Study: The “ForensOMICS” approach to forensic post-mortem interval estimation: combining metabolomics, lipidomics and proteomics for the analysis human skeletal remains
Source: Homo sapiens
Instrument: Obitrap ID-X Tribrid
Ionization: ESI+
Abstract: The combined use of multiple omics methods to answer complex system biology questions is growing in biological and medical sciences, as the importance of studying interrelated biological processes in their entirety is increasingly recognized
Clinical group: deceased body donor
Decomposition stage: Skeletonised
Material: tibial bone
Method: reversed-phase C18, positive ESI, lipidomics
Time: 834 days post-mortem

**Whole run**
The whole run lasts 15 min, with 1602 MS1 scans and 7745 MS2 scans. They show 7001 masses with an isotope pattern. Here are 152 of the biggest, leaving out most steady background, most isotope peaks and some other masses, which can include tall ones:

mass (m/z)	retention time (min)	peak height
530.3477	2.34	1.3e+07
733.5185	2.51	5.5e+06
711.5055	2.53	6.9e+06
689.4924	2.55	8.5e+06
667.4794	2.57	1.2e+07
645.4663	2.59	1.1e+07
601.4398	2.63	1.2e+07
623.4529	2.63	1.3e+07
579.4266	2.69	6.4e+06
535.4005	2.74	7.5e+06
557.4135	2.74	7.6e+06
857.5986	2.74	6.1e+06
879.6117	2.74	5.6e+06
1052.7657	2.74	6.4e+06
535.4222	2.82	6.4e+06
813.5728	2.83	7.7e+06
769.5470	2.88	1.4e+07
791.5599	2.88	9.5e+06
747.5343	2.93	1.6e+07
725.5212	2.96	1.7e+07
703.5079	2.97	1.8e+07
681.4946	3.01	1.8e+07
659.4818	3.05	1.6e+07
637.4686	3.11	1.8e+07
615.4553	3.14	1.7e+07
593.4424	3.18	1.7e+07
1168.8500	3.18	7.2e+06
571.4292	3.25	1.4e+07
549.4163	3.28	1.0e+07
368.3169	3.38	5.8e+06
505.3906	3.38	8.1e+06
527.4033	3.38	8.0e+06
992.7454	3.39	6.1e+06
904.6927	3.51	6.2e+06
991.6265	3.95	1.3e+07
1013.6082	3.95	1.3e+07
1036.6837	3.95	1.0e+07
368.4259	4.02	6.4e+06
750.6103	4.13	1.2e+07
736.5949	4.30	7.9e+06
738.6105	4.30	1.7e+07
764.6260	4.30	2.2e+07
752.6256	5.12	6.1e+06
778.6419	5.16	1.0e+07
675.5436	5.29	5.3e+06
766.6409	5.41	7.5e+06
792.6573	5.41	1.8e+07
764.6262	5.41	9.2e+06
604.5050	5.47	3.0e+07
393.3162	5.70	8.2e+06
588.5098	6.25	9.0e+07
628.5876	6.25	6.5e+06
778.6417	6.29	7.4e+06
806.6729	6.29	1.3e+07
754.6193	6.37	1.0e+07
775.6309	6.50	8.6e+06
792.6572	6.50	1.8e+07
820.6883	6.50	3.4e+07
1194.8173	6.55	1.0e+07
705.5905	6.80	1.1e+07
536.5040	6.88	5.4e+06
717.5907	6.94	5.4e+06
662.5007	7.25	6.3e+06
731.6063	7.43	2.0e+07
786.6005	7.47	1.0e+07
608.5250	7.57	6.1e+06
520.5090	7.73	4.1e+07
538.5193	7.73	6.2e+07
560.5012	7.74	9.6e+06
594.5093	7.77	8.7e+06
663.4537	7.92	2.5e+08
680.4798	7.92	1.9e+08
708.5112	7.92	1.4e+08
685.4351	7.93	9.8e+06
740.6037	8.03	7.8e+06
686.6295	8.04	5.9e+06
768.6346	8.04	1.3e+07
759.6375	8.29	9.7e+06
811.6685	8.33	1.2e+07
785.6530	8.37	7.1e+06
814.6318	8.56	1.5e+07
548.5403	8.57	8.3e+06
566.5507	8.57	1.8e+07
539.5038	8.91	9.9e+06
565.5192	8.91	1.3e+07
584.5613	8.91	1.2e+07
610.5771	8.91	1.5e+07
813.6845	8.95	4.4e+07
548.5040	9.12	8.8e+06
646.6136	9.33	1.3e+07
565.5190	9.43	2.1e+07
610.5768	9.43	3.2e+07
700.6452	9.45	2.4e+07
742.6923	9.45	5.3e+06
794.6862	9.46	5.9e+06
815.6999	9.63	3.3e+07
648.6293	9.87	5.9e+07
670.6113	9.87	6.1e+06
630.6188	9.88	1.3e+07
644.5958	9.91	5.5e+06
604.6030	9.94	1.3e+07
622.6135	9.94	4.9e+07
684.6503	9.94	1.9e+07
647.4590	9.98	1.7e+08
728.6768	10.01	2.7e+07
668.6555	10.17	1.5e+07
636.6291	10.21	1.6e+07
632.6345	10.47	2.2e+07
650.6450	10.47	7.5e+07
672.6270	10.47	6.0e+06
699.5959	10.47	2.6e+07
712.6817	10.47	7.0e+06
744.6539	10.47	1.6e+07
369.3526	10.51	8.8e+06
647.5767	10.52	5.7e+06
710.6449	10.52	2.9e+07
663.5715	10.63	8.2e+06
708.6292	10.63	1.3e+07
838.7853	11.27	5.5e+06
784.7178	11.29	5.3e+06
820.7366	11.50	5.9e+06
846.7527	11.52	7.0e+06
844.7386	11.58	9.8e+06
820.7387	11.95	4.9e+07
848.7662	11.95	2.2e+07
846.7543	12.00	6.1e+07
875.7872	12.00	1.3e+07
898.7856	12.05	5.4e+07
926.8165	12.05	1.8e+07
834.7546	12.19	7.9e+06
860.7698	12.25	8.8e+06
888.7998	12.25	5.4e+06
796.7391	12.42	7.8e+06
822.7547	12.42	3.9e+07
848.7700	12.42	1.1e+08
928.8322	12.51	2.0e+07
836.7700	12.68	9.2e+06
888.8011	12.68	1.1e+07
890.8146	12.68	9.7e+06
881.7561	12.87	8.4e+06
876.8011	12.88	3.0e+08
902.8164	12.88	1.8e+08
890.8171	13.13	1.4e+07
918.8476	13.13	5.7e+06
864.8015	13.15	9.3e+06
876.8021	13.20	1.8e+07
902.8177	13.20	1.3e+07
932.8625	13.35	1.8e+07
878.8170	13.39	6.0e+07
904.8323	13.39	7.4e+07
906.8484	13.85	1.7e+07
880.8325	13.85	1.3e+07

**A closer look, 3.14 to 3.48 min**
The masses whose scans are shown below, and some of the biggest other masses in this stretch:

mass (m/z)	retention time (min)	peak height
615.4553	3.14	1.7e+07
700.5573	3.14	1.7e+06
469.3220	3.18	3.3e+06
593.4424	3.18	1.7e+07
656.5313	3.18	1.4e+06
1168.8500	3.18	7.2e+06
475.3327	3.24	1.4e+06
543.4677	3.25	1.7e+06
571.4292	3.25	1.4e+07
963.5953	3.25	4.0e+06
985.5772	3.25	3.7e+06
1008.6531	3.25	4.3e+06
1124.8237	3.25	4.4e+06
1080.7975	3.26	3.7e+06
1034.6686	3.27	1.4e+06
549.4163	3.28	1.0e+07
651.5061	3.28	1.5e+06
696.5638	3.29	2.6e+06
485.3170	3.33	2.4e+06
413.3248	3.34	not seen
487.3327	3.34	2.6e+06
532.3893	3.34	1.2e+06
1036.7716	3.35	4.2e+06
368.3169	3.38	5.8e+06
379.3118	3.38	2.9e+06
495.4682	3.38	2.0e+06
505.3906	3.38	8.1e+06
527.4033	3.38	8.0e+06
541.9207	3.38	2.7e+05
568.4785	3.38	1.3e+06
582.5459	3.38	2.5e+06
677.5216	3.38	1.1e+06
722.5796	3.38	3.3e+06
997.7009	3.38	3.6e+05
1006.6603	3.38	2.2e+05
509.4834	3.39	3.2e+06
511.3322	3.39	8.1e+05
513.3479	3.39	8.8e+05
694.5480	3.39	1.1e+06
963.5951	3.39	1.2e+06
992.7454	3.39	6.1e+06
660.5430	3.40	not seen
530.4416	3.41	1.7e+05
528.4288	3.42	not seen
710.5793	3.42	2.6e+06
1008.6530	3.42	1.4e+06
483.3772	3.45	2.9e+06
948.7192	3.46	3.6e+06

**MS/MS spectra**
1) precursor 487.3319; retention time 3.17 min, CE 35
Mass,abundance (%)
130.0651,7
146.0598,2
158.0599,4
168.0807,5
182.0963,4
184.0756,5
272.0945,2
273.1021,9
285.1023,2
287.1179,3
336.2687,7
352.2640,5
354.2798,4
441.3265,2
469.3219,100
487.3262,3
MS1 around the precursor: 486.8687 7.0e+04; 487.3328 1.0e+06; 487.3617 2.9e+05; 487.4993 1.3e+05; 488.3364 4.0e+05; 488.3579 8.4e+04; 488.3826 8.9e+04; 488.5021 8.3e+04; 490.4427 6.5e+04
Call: Ion C32H43N2O2+; neutral C32H42N2O2, RDBE 13; structure open.
Peak assignments:
  487.3262 C32H43N2O2+ (precursor)
  469.3219 C32H41N2O+ (H2O lost)
  352.2640 C24H34NO+
  336.2687 C24H34N+
  273.1021 C18H13N2O+
  184.0756 C12H10NO+
  182.0963 C13H12N+
  168.0807 C12H10N+
  130.0651 C9H8N+

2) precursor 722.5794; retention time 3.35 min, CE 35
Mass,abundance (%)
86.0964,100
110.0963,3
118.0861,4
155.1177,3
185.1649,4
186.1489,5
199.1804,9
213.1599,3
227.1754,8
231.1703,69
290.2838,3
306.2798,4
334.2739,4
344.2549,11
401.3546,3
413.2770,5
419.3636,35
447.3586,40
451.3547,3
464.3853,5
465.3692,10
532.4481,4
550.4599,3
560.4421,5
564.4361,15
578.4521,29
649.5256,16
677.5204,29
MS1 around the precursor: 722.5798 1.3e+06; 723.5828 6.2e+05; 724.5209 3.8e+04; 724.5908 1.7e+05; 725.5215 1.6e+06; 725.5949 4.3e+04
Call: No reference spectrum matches. Formula: undetermined. Precursor loses C2H7N to 677.5204. Small ions: 86.0964 C5H12N+.

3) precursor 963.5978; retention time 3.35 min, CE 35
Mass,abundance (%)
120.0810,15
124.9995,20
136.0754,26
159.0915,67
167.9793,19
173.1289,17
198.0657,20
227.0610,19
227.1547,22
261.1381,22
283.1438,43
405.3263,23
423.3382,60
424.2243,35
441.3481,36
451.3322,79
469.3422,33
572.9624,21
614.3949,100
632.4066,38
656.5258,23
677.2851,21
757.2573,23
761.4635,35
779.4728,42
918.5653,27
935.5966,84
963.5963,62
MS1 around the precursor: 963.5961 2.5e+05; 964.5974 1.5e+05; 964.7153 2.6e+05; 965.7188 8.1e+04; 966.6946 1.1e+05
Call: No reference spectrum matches. Formula: undetermined. Small ions: 159.0915 C10H11N2+, 136.0754 C8H10NO+, 120.0810 C8H10N+.

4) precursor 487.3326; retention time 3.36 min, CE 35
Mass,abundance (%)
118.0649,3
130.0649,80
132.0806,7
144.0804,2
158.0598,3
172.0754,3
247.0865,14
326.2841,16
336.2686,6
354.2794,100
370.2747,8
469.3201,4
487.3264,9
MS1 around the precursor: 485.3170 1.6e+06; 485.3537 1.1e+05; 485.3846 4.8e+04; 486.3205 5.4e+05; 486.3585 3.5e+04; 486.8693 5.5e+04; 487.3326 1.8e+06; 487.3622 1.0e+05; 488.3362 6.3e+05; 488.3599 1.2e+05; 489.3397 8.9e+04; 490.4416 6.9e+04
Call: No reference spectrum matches. Formula candidates: C32H43N2O2+, score 0.68. Top candidate: [M+H]+ of C32H42N2O2. Under C32H43N2O2+: assigned ions: 469.3201 C32H41N2O+, 370.2747 C24H36NO2+, 354.2794 C24H36NO+, 336.2686 C24H34N+, 326.2841 C23H36N+, 247.0865 C16H11N2O+, 132.0806 C9H10N+, 130.0649 C9H8N+.

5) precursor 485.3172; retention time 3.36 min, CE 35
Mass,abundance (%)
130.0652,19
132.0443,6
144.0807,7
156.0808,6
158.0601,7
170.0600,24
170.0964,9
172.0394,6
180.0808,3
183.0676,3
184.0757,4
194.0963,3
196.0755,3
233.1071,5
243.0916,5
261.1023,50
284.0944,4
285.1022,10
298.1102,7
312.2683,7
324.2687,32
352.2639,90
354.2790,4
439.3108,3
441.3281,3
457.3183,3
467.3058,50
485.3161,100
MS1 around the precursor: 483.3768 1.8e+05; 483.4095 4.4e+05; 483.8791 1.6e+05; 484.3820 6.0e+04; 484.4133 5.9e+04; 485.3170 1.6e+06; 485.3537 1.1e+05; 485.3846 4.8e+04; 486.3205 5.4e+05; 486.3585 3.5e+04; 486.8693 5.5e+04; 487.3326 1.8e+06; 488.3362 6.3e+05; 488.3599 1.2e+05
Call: Best ion formula, uncertain: C32H41N2O2+. Confidence 0.69.
Peak assignments:
  485.3161 C32H41N2O2+ (precursor)
  467.3058 C32H39N2O+ (H2O lost)
  354.2790 C24H36NO+
  352.2639 C24H34NO+
  324.2687 C23H34N+
  312.2683 C22H34N+
  285.1022 C19H13N2O+
  261.1023 C17H13N2O+
  243.0916 C17H11N2+
  233.1071 C16H13N2+
  184.0757 C12H10NO+
  172.0394 C10H6NO2+
  170.0964 C12H12N+
  170.0600 C11H8NO+
  158.0601 C10H8NO+
  156.0808 C11H10N+
  144.0807 C10H10N+
  132.0443 C8H6NO+
  130.0652 C9H8N+

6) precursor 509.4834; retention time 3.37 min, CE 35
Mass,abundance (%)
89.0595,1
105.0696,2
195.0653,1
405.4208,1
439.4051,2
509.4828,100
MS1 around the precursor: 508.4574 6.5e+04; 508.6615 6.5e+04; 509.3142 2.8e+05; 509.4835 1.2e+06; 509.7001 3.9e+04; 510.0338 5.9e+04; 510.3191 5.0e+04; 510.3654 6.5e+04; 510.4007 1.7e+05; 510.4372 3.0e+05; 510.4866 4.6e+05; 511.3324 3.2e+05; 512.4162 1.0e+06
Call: Likely formula C35H61N2 ([M]+, ion C35H61N2+). Confidence 0.78.
Peak assignments:
  509.4828 C35H61N2+ (precursor)
  439.4051 C30H51N2+ (C5H10 lost)
  405.4208 C27H53N2+
  105.0696 C8H9+
Structure candidates, most likely first:
  2-octadecyl-1-pentyl-4-(3-phenylpropyl)imidazole, CCCCCCCCCCCCCCCCCCc1nc(CCCc2ccccc2)cn1CCCCC as [M+H]+, p=0.06
  CCCCCCCCCCCCCCCCCCCc1n(CCCCC)cc[n+]1CCc1ccccc1 as [M]+ (in silico), p=0.05
  other, p=0.89

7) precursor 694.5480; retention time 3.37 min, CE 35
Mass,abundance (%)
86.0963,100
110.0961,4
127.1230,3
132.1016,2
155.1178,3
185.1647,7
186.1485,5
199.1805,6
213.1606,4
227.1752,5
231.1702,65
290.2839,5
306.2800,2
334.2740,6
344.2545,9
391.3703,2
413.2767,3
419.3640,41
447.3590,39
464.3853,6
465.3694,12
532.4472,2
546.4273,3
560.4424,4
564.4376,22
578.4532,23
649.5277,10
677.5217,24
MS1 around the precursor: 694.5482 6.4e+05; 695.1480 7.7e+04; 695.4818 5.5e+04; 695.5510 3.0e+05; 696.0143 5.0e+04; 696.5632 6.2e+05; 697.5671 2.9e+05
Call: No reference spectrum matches. Formula: undetermined. Precursor loses NH3 to 677.5217. Small ions: 86.0963 C5H12N+.

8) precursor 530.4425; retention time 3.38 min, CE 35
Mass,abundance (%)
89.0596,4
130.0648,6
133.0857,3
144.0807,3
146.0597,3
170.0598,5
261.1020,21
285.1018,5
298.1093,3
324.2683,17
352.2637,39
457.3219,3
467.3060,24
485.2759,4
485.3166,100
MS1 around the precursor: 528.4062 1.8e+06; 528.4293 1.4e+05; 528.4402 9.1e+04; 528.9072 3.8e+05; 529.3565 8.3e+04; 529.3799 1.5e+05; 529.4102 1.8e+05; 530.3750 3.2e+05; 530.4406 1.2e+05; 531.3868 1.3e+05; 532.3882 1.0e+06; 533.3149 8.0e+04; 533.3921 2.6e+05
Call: Best ion formula, uncertain: C30H60NO6+. This scan alone may not settle the call. Much of the strong signal is not assigned to this ion. The spectrum may be mixed.

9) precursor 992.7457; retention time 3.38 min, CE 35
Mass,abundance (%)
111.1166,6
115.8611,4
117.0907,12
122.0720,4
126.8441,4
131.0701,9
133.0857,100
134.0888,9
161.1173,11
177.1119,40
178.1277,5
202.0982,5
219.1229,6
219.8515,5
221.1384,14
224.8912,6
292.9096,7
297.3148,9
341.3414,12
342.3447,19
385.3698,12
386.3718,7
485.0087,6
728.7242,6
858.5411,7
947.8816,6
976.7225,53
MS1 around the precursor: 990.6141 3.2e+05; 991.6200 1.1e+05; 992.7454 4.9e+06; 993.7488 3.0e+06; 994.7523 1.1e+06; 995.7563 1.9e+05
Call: [M+NH4]+ of C50H102O17; a weak lead is CCCCCCCCCCCCCCCCCCOCCOCCOCCOCCOCCOCCOCCOCCOCCOCCOCCOCCOCCOCCOCCOCCO or something close to it. Confidence 0.52. Likely class: Organooxygen compounds.
Peak assignments:
  385.3698 C27H47N+•
  341.3414 C22H45O2+
  297.3148 C20H41O+
  221.1384 C10H21O5+
  219.1229 C10H19O5+
  177.1119 C8H17O4+
  161.1173 C8H17O3+
  131.0701 C6H11O3+
  117.0907 C6H13O2+
  111.1166 C8H15+
Structure candidates for C50H102O17 [M+NH4]+, most likely first:
  CCCCCCCCCCCCCCCCCCOCCOCCOCCOCCOCCOCCOCCOCCOCCOCCOCCOCCOCCOCCOCCOCCO, p=0.32
  CC(C)CCCCCCCCCCCCCCCOCCOCCOCCOCCOCCOCCOCCOCCOCCOCCOCCOCCOCCOCCOCCOCCO, p=0.05
  CCCCCCCCCCCCCCCCCCCOCC(CO)OCCOCCOCCOCCOCCOCCOCCOCCOCCOCCOCCOCCOCCOCCO (in silico), p=0.03
  other, p=0.60

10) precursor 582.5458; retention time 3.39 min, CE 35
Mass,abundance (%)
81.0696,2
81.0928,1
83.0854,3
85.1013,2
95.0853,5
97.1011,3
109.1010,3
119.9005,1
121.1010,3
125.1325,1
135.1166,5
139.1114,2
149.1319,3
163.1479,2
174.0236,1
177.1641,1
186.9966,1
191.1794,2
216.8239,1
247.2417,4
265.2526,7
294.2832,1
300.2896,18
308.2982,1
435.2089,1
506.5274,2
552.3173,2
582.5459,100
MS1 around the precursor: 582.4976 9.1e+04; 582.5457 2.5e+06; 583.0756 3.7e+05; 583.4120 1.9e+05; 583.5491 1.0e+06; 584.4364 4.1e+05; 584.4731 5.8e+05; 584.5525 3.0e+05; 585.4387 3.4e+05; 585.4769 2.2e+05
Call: Best ion formula, uncertain: C36H72NO4+. Confidence 0.78.
Peak assignments:
  582.5459 C36H72NO4+ (precursor)
  506.5274 C34H68NO+ (C2H4O3 lost)
  300.2896 C18H38NO2+
  265.2526 C18H33O+
  247.2417 C18H31+
  191.1794 C14H23+
  177.1641 C13H21+
  163.1479 C12H19+
  149.1319 C11H17+
  139.1114 C9H15O+
  135.1166 C10H15+
  125.1325 C9H17+
  121.1010 C9H13+
  109.1010 C8H13+
  97.1011 C7H13+
  95.0853 C7H11+
  85.1013 C6H13+
  83.0854 C6H11+
  81.0696 C6H9+

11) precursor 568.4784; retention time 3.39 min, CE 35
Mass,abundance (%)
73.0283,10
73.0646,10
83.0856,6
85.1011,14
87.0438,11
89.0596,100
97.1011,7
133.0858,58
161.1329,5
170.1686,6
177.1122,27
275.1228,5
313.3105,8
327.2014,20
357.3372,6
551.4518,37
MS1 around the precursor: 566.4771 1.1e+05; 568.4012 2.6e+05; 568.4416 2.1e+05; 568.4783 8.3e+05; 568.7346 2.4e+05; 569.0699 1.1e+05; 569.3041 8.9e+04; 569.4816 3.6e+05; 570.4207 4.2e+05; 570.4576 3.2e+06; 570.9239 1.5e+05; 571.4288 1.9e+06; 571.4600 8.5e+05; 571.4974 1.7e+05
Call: [M+NH4]+ of C30H62O8; a weak lead is CCCCCCCCCCCCCCCCOCCOCCOCCOCCOCCOCCOCCO or something close to it. Confidence 0.69. The spectrum may be mixed.
Peak assignments:
  551.4518 C30H63O8+ (NH3 lost)
  327.2014 C14H31O8+
  161.1329 C12H17+
  97.1011 C7H13+
  87.0438 C4H7O2+
  85.1011 C6H13+
  83.0856 C6H11+
  73.0646 C4H9O+
  73.0283 C3H5O2+

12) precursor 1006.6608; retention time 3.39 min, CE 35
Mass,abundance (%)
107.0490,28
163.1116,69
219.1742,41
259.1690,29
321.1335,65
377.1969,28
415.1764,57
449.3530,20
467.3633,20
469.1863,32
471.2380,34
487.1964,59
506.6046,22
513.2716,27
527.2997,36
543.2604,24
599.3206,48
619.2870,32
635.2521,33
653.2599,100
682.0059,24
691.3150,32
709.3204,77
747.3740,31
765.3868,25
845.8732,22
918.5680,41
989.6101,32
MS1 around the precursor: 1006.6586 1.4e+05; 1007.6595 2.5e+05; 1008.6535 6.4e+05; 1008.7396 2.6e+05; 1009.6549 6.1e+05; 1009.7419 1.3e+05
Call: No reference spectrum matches. Formula: undetermined. Small ions: 163.1116 C11H15O+, 107.0490 C7H7O+.

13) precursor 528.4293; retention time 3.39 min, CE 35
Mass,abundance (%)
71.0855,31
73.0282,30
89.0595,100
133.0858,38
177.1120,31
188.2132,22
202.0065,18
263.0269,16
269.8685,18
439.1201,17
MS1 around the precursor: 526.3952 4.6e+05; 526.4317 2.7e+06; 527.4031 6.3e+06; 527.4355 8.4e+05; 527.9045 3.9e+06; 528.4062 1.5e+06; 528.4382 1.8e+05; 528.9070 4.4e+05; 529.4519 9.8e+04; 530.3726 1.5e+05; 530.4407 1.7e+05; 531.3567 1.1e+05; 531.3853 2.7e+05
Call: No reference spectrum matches. Formula: undetermined. Small ions: 89.0595 C4H9O2+, 73.0282 C3H5O2+, 71.0855 C5H11+.

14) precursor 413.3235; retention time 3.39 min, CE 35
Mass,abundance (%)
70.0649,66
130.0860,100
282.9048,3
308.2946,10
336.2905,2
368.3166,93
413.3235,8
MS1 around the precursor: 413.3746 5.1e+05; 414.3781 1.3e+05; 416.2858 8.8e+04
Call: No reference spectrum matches. Formula: undetermined. Small ions: 130.0860 C6H12NO2+, 70.0649 C4H8N+.

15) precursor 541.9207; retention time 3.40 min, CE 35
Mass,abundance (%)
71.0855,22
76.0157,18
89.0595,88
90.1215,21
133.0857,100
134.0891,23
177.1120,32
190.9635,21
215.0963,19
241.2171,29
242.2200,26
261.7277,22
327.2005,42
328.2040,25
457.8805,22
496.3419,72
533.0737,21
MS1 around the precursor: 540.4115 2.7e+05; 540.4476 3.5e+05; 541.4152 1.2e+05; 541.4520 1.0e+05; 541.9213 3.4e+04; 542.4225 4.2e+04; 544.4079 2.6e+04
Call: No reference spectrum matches. Formula: undetermined. Small ions: 89.0595 C4H9O2+, 71.0855 C5H11+. The spectrum may be mixed.

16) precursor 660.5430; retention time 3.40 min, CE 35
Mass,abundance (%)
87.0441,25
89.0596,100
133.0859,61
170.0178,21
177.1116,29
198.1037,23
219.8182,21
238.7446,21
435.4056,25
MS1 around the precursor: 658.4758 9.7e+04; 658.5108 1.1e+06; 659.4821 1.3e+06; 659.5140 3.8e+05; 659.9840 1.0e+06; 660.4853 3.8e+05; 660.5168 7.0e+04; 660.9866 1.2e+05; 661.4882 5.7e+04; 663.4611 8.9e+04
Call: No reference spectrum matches. Formula: undetermined. Small ions: 89.0596 C4H9O2+, 87.0441 C4H7O2+.

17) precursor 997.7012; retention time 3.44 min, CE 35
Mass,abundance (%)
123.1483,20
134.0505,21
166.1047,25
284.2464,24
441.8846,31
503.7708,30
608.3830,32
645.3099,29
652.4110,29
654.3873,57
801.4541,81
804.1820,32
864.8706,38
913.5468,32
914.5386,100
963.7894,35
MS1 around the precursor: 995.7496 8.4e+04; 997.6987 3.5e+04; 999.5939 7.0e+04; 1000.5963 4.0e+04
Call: Appears at about the same time as scan 9, and together they fit one molecule, C50H102O17, as [M+NH4]+ there and [M+Na]+ here. So this ion is probably C50H102NaO17+.

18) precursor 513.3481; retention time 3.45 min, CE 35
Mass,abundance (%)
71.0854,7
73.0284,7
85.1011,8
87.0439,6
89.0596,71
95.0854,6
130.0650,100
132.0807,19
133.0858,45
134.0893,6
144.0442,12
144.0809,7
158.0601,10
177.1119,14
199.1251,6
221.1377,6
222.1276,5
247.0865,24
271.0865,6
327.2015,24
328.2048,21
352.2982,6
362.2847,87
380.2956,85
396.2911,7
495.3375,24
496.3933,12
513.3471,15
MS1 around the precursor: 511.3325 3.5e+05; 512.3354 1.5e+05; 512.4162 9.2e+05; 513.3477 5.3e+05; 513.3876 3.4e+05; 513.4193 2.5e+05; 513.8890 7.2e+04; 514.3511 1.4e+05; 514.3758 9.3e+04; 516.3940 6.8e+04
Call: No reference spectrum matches. Formula: undetermined. Small ions: 144.0809 C10H10N+, 132.0807 C9H10N+, 130.0650 C9H8N+, 95.0854 C7H11+, 89.0596 C4H9O2+, 87.0439 C4H7O2+, 85.1011 C6H13+, 73.0284 C3H5O2+, 71.0854 C5H11+. The spectrum may be mixed.

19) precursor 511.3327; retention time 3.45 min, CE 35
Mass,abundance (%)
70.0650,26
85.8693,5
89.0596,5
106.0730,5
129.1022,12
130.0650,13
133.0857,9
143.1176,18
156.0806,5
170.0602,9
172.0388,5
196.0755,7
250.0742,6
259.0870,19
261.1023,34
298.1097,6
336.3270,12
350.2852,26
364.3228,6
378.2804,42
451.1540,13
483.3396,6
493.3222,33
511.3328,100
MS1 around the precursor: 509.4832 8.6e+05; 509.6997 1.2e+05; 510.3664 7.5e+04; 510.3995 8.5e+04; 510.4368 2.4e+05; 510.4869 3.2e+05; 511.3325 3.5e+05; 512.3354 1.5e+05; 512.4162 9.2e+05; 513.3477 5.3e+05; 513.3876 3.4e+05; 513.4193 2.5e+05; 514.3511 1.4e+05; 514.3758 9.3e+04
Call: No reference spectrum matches. Formula: undetermined. Precursor loses H2O to 493.3222. Small ions: 156.0806 C11H10N+, 143.1176 C7H15N2O+, 130.0650 C9H8N+, 129.1022 C6H13N2O+, 89.0596 C4H9O2+, 70.0650 C4H8N+.

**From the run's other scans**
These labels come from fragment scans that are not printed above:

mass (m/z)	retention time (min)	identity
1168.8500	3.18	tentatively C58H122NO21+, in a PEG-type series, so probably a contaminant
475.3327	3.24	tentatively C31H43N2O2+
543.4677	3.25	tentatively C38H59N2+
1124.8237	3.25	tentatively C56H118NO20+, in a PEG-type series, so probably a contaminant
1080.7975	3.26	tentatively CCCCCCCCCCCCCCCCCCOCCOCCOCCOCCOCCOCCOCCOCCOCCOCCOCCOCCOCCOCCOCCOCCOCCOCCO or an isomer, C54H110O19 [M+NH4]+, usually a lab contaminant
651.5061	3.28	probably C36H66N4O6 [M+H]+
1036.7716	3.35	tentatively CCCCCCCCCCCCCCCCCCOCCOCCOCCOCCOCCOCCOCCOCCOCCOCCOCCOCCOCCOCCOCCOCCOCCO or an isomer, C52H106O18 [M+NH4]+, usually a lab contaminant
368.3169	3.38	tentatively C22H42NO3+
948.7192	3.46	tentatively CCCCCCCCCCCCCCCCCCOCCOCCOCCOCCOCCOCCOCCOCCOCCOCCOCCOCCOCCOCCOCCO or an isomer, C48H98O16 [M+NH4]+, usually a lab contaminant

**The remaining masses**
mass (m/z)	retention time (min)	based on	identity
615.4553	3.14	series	probably an ethoxylated polymer, one of a series 44.026 Da apart in neutral mass
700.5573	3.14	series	probably an ethoxylated polymer, one of a series 44.026 Da apart in neutral mass
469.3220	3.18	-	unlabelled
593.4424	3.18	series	probably an ethoxylated polymer, one of a series 44.026 Da apart in neutral mass
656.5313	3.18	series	probably an ethoxylated polymer, one of a series 44.026 Da apart in neutral mass
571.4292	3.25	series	probably an ethoxylated polymer, one of a series 44.026 Da apart in neutral mass
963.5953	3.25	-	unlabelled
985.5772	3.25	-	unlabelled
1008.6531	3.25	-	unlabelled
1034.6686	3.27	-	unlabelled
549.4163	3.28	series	probably an ethoxylated polymer, one of a series 44.026 Da apart in neutral mass
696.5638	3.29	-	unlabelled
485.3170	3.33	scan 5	tentatively C32H41N2O2+
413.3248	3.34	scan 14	unlabelled
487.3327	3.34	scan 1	C32H43N2O2+
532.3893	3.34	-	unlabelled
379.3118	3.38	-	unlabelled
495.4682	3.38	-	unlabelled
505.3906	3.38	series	probably an ethoxylated polymer, one of a series 44.026 Da apart in neutral mass
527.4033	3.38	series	probably an ethoxylated polymer, one of a series 44.026 Da apart in neutral mass
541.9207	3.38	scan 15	unlabelled
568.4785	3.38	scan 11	tentatively CCCCCCCCCCCCCCCCOCCOCCOCCOCCOCCOCCOCCO or an isomer, C30H62O8 [M+NH4]+ (the spectrum may be mixed), usually a lab contaminant
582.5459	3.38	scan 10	tentatively C36H72NO4+
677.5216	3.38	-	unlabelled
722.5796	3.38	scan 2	unlabelled
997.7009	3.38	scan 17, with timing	probably [M+Na]+ of the molecule that gives 992.7454 (C50H102O17), usually a lab contaminant
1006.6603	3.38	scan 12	unlabelled
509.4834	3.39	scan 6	probably C35H61N2 [M]+
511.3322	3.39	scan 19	unlabelled
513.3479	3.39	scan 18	unlabelled
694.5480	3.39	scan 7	unlabelled
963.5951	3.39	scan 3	unlabelled
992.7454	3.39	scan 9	tentatively CCCCCCCCCCCCCCCCCCOCCOCCOCCOCCOCCOCCOCCOCCOCCOCCOCCOCCOCCOCCOCCOCCO or an isomer, C50H102O17 [M+NH4]+, usually a lab contaminant
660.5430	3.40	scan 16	unlabelled
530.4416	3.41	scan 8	tentatively C30H60NO6+ (the spectrum may be mixed)
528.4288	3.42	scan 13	unlabelled
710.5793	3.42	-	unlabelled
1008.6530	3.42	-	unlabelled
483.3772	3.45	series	probably an ethoxylated polymer, one of a series 44.026 Da apart in neutral mass

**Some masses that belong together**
- At 3.39 min, 2 masses probably come from one molecule, tentatively CCCCCCCCCCCCCCCCCCOCCOCCOCCOCCOCCOCCOCCOCCOCCOCCOCCOCCOCCOCCOCCOCCO or an isomer (C50H102O17), usually a lab contaminant: 992.7454 [M+NH4]+ and 997.7009 [M+Na]+.